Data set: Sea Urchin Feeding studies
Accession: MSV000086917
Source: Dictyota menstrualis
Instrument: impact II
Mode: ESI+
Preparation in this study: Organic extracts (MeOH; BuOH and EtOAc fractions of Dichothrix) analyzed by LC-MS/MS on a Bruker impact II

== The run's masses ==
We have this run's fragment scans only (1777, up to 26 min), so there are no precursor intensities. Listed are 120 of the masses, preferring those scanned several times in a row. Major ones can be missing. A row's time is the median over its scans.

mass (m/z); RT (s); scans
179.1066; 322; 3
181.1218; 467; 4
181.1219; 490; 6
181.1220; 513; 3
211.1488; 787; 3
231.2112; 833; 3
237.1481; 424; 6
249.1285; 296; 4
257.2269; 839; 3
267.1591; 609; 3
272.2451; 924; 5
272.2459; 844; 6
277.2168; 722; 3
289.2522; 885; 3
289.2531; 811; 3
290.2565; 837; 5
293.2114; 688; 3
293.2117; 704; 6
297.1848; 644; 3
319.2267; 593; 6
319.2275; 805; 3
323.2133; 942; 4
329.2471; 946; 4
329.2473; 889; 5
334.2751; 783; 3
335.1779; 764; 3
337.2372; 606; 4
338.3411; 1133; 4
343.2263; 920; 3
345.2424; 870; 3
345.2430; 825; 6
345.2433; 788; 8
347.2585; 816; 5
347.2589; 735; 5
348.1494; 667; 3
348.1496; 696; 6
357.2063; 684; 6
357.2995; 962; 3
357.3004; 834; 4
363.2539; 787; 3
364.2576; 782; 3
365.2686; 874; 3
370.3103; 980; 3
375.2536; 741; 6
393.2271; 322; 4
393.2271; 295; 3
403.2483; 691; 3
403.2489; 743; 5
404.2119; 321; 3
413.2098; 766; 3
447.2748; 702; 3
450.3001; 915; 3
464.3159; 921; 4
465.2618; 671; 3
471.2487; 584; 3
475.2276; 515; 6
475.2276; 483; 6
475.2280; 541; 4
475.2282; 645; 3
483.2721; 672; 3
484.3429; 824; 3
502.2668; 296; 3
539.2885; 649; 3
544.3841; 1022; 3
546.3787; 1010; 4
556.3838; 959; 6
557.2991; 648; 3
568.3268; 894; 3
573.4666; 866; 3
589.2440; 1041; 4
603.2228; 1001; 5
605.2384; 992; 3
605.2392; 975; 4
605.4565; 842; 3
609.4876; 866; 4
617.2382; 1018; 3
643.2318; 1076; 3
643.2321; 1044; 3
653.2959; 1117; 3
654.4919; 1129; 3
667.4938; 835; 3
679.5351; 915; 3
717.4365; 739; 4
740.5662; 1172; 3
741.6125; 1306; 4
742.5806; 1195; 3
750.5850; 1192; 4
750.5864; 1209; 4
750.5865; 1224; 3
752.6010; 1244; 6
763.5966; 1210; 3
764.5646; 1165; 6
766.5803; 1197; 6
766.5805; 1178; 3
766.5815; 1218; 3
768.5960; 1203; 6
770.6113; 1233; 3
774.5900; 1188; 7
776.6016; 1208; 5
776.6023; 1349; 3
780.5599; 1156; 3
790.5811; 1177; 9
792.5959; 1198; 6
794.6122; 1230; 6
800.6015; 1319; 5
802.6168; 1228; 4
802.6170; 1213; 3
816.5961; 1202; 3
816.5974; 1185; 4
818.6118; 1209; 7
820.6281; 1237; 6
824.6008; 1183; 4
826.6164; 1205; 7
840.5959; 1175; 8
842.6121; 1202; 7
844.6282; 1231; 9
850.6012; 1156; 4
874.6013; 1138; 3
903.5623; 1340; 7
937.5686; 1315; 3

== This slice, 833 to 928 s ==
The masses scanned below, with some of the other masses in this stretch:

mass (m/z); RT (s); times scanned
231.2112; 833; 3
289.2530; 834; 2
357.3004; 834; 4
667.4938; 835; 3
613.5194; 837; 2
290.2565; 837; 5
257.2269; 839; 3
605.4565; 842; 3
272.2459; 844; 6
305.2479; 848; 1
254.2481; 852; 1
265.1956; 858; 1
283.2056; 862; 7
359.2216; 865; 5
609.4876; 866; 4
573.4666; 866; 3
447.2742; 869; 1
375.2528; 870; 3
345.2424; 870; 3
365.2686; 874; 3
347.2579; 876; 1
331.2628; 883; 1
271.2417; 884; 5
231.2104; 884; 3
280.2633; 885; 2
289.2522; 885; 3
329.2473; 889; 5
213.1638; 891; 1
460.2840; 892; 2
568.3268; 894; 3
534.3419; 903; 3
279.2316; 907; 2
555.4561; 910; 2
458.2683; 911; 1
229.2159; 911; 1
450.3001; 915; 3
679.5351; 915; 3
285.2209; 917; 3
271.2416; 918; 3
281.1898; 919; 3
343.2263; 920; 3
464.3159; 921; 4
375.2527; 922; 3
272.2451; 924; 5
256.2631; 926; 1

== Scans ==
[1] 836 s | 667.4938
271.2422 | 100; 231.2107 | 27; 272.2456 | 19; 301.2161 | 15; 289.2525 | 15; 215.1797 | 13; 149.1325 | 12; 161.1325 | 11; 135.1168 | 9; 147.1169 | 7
Likely formula C42H66O6 ([M+H]+, ion C42H67O6+). (p = 0.84) Class: Prenol lipids.

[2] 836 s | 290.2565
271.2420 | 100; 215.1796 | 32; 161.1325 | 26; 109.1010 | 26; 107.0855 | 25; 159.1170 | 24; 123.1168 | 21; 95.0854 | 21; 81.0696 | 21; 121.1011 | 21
Fragments with one fitting formula: 123.1168 C9H15+, 109.1010 C8H13+, 95.0854 C7H11+, 81.0696 C6H9+.

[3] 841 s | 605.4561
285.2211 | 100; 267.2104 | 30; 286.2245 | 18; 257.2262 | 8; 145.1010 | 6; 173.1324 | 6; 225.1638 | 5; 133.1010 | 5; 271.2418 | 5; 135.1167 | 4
Composition C40H61O4+; not identified further. (p = 0.91)

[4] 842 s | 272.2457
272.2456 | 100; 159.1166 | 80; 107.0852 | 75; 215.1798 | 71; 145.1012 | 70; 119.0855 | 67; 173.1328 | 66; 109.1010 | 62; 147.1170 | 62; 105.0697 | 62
Not annotated.

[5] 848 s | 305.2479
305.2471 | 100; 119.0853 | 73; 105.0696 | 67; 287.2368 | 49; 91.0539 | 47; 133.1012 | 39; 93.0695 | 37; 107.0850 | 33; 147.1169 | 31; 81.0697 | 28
Composition C20H33O2+; not identified further. (p = 1.00)

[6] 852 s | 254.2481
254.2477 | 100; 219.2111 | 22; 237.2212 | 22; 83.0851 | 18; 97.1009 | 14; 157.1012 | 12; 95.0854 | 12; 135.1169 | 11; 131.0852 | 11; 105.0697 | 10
Losses from the precursor: NH3 to 237.2212, H2O + NH3 to 219.2111. Probably FA 16:1 amide, C16H31NO, as [M+H]+. (p = 0.72)

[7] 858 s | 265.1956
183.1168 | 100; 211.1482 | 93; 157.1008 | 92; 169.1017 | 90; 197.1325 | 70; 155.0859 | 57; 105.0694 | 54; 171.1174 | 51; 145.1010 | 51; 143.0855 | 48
Composition C20H25+; not identified further. (p = 1.00)

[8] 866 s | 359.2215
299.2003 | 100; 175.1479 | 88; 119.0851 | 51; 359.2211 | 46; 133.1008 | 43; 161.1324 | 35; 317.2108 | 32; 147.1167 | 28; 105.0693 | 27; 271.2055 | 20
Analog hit: 5-(4-acetyloxy-3-hydroxy-2,5,5,8a-tetramethyl-3,4,4a,6,7,8-hexahydronaphthalen-1-yl)-3-methylpentanoic acid | CC(=O)OC1C(O)C(C)=C(CCC(C)CC(=O)O)C2(C)CCCC(C)(C)C12 | [M+H-H2O]+ | delta -4.0313 | -H4. That gives C22H31O4+. The link is tentative.

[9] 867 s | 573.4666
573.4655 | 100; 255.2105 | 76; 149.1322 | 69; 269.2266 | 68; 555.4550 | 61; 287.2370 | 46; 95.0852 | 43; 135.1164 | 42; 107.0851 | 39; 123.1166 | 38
Tentative composition C40H61O2+. (p = 0.70)

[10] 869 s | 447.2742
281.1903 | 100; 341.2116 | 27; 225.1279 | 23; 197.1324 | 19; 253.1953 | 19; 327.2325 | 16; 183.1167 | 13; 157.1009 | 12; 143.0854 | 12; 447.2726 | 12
Likely formula C26H38O6 ([M+H]+, ion C26H39O6+). (p = 0.76)

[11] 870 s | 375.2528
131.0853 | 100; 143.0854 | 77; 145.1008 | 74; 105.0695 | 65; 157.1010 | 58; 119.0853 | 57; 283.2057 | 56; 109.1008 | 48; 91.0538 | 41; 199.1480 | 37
Composition C23H35O4+; not identified further. (p = 0.99)

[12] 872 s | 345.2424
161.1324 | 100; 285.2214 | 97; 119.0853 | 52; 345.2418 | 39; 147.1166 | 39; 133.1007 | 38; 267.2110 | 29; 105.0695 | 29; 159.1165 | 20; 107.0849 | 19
Composition C22H33O3+; not identified further. (p = 1.00)

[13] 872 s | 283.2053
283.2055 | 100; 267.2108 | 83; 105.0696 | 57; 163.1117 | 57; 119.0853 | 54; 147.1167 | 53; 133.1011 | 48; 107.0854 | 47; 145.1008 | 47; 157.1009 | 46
Composition C20H27O+; not identified further. (p = 1.00)

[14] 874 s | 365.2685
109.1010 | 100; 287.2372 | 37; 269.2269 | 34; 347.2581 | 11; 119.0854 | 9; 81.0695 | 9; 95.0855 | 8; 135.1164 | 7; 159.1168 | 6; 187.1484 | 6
Composition C22H37O4+; not identified further. (p = 0.99) Class: Prenol lipids.

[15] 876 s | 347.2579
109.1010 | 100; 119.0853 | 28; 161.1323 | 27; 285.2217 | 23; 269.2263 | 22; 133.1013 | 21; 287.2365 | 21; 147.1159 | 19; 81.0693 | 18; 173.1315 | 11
Composition C22H35O3+; not identified further. (p = 0.99)

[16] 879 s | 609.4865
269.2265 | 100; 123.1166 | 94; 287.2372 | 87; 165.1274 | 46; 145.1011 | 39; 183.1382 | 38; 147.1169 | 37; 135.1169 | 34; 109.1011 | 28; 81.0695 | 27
Composition C40H65O4+; not identified further. (p = 0.99)

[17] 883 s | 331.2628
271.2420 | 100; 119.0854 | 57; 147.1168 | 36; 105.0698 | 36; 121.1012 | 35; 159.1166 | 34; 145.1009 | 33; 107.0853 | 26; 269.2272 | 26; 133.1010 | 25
Composition C22H35O2+; not identified further. (p = 1.00)

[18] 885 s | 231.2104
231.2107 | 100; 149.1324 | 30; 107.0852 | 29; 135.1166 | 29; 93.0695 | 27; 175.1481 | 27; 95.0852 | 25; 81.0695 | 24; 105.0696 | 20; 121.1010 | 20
Composition C17H27+; not identified further. (p = 1.00).
Ranked candidates for C17H28O [M+H-H2O]+: 0.05 OC1(C2CCC3CCCCC3C2)C2CCCCC21; 0.05 8-(cyclohepten-1-yl)spiro[4.5]decan-8-ol, OC1(C2=CCCCCC2)CCC2(CCCC2)CC1; 0.04 di(cycloocten-1-yl)methanol, OC(C1=CCCCCCC1)C1=CCCCCCC1; 0.86 something else

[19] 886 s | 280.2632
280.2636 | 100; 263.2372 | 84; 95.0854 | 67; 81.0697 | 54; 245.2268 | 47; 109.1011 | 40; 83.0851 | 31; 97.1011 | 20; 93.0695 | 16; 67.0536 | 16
Composition C18H34NO+; not identified further. (p = 1.00)

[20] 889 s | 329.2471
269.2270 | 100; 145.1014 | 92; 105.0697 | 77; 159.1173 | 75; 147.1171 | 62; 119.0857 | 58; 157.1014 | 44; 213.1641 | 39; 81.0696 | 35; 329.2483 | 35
Tentative: FA 22:6 (C22H32O2, [M+H]+).

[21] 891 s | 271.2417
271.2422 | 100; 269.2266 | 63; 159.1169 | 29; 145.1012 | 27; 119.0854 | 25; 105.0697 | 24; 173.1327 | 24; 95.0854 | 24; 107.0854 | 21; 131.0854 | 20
Composition C20H31+; not identified further. (p = 1.00)

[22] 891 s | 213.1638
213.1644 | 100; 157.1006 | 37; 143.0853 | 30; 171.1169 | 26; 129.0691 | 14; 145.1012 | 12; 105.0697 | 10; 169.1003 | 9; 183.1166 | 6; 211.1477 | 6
Composition C16H21+; not identified further. (p = 0.99)

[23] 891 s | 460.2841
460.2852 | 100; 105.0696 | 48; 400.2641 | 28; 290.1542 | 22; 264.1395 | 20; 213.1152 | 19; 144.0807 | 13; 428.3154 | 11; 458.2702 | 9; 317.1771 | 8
Composition C30H38NO3+; not identified further. (p = 0.91)

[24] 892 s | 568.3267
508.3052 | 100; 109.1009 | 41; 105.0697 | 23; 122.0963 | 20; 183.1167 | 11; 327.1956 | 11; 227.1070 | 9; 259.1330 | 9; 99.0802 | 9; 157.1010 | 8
Losses from the precursor: C2H4O2 to 508.3052. Tentative composition C33H46NO7+. (p = 0.70)

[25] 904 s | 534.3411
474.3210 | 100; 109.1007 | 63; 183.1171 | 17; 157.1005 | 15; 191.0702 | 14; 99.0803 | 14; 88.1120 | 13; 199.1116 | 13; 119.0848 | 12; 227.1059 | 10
Composition C30H48NO7+; not identified further. (p = 0.97)

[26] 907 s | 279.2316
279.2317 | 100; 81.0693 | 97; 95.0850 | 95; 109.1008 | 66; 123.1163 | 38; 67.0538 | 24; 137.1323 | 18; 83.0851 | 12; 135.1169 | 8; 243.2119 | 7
Composition C18H31O2+; not identified further. (p = 1.00)

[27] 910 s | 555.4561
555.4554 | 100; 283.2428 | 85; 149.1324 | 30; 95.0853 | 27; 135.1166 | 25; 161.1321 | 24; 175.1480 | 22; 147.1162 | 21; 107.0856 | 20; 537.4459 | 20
Losses from the precursor: H2O to 537.4459. Tentative composition C40H59O+. (p = 0.70)

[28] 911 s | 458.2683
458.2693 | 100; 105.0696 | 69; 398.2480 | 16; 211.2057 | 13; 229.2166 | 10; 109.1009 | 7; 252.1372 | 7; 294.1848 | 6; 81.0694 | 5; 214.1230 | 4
Losses from the precursor: C2H4O2 to 398.2480. Tentative composition C30H36NO3+. (p = 0.65)

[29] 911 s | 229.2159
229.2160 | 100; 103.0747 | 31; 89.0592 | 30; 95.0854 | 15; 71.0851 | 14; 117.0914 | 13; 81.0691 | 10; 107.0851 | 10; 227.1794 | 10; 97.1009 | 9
Likely formula C14H28O2 ([M+H]+, ion C14H29O2+). (p = 0.99) Class: Fatty Acyls.

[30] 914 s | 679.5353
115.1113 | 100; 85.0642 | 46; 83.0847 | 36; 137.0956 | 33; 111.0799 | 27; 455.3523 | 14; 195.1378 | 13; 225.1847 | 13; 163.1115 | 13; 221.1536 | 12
Likely formula C37H74O10 ([M+H]+, ion C37H75O10+). (p = 0.78).
Ranked candidates for C37H74O10 [M+H]+: 0.44 4,6,8,10,12,14,16,18,20,22-decamethoxyheptacos-1-ene, C=CCC(CC(CC(CC(CC(CC(CC(CC(CC(CC(CCCCC)OC)OC)OC)OC)OC)OC)OC)OC)OC)OC; 0.56 something else

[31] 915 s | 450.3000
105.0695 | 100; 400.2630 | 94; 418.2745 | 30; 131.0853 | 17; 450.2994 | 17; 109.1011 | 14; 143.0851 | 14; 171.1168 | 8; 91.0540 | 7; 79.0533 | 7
Composition C29H40NO3+; not identified further. (p = 0.99)

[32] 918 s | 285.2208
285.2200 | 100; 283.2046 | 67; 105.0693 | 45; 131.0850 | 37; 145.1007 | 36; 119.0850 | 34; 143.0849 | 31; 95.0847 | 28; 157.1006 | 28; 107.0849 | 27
Composition C20H29O+; not identified further. (p = 1.00)

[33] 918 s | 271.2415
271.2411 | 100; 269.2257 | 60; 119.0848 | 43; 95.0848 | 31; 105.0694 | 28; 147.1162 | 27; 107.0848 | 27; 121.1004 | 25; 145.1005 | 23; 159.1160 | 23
Composition C20H31+; not identified further. (p = 1.00)

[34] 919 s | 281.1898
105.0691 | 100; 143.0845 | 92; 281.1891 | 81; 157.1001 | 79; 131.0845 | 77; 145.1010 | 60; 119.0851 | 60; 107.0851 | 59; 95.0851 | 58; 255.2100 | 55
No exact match. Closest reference: 7-hydroxy-10-(hydroxymethyl)-4,8,11,15-tetramethylbicyclo[11.2.0]pentadeca-4,8,14-trien-6-one, CC1=CC(=O)C(O)C(C)=CC(CO)C(C)CC2C=C(C)C2CC1 ([M+H-2H2O]+ 283.2056), shifted by -2.0157 (-H2). That gives C20H25O+. The link is tentative.

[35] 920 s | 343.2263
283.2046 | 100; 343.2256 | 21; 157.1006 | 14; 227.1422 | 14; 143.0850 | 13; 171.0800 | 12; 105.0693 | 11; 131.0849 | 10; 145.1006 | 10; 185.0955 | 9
Composition C22H31O3+; not identified further. (p = 1.00)

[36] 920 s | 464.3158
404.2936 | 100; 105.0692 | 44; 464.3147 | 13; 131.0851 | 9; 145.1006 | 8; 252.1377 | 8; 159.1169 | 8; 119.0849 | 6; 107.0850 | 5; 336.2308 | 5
Composition C30H42NO3+; not identified further. (p = 0.98)

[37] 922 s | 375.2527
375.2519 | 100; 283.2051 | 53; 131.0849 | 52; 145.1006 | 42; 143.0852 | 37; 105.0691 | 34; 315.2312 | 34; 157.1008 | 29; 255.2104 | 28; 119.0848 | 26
Composition C23H35O4+; not identified further. (p = 0.99)

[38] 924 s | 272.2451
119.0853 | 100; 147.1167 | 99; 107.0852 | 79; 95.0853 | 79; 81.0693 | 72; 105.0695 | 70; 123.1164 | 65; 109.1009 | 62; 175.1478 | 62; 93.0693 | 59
No confident match or formula.

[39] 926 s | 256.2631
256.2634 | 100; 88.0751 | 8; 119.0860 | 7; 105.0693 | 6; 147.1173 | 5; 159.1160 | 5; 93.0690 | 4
Likely formula C16H33NO ([M+H]+, ion C16H34NO+).

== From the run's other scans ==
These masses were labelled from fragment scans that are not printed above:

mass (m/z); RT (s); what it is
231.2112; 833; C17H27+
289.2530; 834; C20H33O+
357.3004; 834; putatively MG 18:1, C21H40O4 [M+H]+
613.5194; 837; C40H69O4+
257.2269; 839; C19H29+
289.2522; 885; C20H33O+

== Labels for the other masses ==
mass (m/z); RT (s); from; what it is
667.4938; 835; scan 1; probably C42H66O6 [M+H]+
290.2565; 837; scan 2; unknown
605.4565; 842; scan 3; C40H61O4+
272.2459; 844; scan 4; unknown
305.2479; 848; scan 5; C20H33O2+
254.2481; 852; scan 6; likely FA 16:1 amide, C16H31NO [M+H]+
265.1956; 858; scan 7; C20H25+
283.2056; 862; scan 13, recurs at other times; C20H27O+ (perhaps background, or a peak's tail)
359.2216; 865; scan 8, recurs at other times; C22H31O4+ (perhaps background, or a peak's tail)
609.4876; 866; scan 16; C40H65O4+
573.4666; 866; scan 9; tentatively C40H61O2+
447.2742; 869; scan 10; probably C26H38O6 [M+H]+
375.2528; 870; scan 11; C23H35O4+
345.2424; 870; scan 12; C22H33O3+
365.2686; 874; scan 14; C22H37O4+
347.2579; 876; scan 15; C22H35O3+
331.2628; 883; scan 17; C22H35O2+
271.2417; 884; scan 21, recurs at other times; C20H31+ (perhaps background, or a peak's tail)
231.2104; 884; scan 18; C17H27+
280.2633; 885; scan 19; C18H34NO+
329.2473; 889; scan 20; tentatively FA 22:6 or an isomer, C22H32O2 [M+H]+
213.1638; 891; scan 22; C16H21+
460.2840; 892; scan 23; C30H38NO3+
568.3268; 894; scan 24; tentatively C33H46NO7+
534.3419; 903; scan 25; C30H48NO7+
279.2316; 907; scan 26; C18H31O2+
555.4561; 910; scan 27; tentatively C40H59O+
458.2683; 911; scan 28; tentatively C30H36NO3+
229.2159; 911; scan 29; probably C14H28O2 [M+H]+
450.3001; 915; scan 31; C29H40NO3+
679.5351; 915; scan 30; probably C37H74O10 [M+H]+
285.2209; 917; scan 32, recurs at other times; C20H29O+ (perhaps background, or a peak's tail)
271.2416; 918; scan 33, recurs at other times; C20H31+ (perhaps background, or a peak's tail)
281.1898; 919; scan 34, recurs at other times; C20H25O+ (perhaps background, or a peak's tail)
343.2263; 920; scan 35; C22H31O3+
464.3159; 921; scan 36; C30H42NO3+
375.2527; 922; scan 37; C23H35O4+
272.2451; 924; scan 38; unknown
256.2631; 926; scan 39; probably C16H33NO [M+H]+